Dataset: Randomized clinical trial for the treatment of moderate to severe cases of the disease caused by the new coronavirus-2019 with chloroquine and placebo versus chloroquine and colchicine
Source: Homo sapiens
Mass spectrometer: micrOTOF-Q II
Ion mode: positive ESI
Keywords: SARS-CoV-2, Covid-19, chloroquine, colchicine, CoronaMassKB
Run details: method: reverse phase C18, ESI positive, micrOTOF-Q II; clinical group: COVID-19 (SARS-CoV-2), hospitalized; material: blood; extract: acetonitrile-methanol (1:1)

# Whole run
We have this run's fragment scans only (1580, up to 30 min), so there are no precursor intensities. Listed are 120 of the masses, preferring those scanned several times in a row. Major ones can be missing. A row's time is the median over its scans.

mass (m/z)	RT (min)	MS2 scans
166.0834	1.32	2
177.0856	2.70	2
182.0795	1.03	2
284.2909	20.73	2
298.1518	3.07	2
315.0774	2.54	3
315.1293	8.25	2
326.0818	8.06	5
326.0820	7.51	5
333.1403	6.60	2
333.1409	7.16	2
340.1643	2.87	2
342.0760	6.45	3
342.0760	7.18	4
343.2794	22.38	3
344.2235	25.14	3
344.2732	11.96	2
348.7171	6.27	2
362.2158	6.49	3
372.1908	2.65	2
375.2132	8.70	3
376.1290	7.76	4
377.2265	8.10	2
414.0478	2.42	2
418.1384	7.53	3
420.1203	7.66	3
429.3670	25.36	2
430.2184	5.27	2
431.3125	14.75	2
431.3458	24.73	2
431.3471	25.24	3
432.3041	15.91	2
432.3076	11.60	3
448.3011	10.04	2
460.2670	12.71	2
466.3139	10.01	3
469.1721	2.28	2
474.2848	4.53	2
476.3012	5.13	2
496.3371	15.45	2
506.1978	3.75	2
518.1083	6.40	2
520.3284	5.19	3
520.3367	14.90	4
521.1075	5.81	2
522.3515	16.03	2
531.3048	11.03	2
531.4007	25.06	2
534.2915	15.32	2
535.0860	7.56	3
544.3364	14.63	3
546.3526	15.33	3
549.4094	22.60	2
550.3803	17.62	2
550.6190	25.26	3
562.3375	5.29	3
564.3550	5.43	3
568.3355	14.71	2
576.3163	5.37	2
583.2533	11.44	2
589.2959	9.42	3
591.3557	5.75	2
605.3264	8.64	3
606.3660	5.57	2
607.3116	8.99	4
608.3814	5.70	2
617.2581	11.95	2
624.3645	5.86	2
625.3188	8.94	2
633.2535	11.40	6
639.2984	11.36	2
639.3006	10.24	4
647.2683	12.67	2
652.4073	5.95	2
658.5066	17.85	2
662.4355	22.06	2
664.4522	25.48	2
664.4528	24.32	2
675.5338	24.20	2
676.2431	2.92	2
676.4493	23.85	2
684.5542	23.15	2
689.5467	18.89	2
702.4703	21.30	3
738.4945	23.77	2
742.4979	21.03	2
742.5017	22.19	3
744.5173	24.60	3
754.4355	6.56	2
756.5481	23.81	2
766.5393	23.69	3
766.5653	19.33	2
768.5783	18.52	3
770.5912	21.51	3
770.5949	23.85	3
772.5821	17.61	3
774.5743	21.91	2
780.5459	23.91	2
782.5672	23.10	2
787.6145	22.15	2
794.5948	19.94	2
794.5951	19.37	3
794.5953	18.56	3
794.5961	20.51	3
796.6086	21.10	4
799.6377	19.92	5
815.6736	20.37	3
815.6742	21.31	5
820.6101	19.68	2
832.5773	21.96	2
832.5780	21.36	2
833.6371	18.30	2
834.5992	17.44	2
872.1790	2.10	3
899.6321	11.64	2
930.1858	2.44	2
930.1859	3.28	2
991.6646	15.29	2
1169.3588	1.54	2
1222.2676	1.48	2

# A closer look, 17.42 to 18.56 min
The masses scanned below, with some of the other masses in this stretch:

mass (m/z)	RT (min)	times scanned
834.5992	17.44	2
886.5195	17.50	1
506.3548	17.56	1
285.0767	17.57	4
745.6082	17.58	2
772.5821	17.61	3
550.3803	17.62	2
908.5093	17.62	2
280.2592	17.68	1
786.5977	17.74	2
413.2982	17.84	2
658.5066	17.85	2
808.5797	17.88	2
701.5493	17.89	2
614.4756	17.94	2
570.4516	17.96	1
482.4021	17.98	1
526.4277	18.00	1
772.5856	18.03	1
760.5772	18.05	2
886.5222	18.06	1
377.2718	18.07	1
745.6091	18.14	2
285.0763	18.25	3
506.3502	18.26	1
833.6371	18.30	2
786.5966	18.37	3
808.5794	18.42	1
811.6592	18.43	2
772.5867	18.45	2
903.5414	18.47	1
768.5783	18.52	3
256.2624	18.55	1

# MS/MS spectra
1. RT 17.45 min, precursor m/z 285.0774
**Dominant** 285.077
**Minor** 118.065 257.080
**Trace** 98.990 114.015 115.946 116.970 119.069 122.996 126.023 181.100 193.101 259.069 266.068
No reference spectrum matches. Formula: undetermined. By mass alone: 119.069 C5H11O3+, 118.065 C8H8N+.

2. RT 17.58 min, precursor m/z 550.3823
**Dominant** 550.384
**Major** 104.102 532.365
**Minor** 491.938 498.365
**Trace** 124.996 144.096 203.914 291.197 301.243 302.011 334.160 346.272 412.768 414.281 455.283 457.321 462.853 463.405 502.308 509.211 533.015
Ion formula probably C28H57NO7P+.

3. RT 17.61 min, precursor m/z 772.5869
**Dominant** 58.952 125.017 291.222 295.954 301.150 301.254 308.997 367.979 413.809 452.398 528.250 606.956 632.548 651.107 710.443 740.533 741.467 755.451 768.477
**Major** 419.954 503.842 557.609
Ion formula probably C43H83NO8P+. This scan alone may not settle the call.

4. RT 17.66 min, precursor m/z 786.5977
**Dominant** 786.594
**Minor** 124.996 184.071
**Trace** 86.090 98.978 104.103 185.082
PC 36:2, C44H84NO8P, [M+H]+; phosphatidylcholine by its class-specific fragments.
Peak assignments: 786.594: C44H85NO8P+ precursor; 185.082: C9H13O4+; 184.071: C5H15NO4P+

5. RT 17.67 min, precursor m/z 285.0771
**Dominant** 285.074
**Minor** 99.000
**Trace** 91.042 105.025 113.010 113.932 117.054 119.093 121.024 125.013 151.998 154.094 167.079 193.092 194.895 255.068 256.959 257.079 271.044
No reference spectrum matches. Formula: undetermined. Neutral losses: CH2O to 255.068. By mass alone: 117.054 C5H9O3+.

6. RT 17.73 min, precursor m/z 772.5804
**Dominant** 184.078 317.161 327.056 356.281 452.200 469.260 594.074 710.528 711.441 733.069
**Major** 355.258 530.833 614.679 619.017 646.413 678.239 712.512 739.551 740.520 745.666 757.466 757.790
Ion formula probably C43H83NO8P+. Some main peaks are unassigned, so the spectrum may be mixed.

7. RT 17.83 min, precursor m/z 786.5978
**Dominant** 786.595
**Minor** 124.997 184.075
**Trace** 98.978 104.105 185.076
PC 36:2, C44H84NO8P, [M+H]+; phosphatidylcholine by its class-specific fragments. Sum composition; the individual chains are not resolved.
Peak assignments: 786.595: C44H85NO8P+ precursor; 184.075: C12H10NO+

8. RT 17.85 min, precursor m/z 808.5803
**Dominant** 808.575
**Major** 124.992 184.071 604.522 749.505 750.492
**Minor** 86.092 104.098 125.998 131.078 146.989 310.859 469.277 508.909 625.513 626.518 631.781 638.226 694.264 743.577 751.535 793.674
Composition C44H84NNaO8P+; not identified further. Another ion of the same compound would help confirm this.

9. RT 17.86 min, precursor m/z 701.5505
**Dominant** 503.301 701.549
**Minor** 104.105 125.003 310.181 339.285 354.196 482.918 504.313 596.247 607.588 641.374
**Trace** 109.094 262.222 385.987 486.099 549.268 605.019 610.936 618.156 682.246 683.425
Ion formula probably C39H78N2O6P+. This scan alone may not settle the call.

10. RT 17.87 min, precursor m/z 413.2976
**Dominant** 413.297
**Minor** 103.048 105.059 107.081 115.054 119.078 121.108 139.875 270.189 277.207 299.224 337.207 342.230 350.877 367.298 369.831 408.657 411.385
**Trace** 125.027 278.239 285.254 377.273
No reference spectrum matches. Formula: undetermined. By mass alone: 115.054 C9H7+, 103.048 C3H7N2O2+.

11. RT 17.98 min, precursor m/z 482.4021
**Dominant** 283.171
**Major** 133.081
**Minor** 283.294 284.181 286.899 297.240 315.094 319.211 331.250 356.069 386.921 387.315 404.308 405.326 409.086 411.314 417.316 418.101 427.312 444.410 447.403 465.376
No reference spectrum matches. Formula candidates: C29H56NO2S+ 0.38.

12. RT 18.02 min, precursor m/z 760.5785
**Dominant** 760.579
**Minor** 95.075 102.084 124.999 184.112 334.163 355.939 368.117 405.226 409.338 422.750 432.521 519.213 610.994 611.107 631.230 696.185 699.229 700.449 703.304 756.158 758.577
Ion formula probably C42H83NO8P+.

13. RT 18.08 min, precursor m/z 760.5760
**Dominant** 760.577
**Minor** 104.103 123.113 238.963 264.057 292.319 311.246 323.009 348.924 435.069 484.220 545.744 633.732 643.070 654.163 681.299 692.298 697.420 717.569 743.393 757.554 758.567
Ion formula probably C42H81NO8P+. What was isolated is the M+2 isotope of that ion.

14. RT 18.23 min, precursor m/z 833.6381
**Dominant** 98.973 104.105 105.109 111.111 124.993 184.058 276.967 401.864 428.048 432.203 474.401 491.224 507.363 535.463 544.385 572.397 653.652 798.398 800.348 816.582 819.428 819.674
Ion formula probably C47H91N2NaO6P+. Another ion of the same compound would help confirm this.

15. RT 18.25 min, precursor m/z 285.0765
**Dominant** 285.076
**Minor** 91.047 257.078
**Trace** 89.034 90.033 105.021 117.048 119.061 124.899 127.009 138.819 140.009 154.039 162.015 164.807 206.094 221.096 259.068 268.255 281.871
Ion formula probably C16H14ClN2O+.

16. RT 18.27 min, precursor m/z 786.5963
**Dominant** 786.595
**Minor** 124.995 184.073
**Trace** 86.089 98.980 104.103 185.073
Level 3: PC 36:2 | C44H84NO8P | [M+H]+. Sum composition; the individual chains are not resolved.
Peak assignments: 786.595: C44H85NO8P+ precursor; 184.073: C5H15NO4P+

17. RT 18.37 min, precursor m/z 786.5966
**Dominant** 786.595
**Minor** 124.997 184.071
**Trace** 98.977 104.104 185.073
Lipid: PC 36:2 (C44H84NO8P, [M+H]+). Only the total of carbons and double bonds is known.
Peak assignments: 786.595: C44H85NO8P+ precursor; 184.071: C5H15NO4P+

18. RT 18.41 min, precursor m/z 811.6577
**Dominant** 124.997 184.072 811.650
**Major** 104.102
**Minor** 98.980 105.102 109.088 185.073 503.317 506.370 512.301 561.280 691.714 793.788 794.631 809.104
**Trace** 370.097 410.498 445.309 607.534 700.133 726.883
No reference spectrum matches. Formula: undetermined. Neutral losses: NH3 to 794.631. By mass alone: 105.102 C4H13N2O+.

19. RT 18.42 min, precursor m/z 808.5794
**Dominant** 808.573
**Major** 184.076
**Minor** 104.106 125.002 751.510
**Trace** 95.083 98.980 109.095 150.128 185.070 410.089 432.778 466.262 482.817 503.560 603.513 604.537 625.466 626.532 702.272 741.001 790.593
Composition C44H84NNaO8P+; not identified further. Another ion of the same compound would help confirm this.
Peak assignments: 808.573: C44H84NNaO8P+ precursor; 184.076: C12H10NO+; 150.128: C10H16N+; 104.106: C5H14NO+

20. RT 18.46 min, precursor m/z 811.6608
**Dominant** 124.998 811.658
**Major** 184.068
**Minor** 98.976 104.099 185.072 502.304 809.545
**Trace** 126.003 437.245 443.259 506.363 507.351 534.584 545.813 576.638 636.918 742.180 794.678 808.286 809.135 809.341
Ion formula probably C47H92N2O6P+.

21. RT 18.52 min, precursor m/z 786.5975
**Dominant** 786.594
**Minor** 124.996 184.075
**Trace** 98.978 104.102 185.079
[M+H]+ of PC 36:2, C44H84NO8P (rule-based lipid annotation). Sum composition; the individual chains are not resolved.

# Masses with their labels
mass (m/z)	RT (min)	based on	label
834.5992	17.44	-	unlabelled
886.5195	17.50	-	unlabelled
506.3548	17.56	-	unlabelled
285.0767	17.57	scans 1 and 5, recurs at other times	unlabelled (perhaps background, or a peak's tail)
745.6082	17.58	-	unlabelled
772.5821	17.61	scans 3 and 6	tentatively C43H83NO8P+
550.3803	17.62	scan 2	tentatively C28H57NO7P+
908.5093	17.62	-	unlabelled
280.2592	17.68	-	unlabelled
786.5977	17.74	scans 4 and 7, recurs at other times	PC 36:2, C44H84NO8P [M+H]+ (perhaps background, or a peak's tail)
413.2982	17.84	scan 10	unlabelled
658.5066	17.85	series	probably a PEG-type polymer or detergent, in a series with steps of C2H4O
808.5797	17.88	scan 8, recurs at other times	probably C44H84NNaO8P+ (perhaps background, or a peak's tail)
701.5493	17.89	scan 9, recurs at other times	tentatively C39H78N2O6P+ (perhaps background, or a peak's tail)
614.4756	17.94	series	probably a PEG-type polymer or detergent, in a series with steps of C2H4O
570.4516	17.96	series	probably a PEG-type polymer or detergent, in a series with steps of C2H4O
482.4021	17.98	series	probably a PEG-type polymer or detergent, in a series with steps of C2H4O
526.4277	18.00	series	probably a PEG-type polymer or detergent, in a series with steps of C2H4O
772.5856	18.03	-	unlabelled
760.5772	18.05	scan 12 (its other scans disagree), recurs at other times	tentatively C42H83NO8P+ (perhaps background, or a peak's tail)
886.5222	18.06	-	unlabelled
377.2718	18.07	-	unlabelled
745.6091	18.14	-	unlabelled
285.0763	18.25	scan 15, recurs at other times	tentatively C16H14ClN2O+ (perhaps background, or a peak's tail)
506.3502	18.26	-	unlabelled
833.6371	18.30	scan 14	tentatively C47H91N2NaO6P+
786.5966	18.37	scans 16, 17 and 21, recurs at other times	PC 36:2, C44H84NO8P [M+H]+ (perhaps background, or a peak's tail)
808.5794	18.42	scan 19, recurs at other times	probably C44H84NNaO8P+ (perhaps background, or a peak's tail)
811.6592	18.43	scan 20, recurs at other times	tentatively C47H92N2O6P+ (perhaps background, or a peak's tail)
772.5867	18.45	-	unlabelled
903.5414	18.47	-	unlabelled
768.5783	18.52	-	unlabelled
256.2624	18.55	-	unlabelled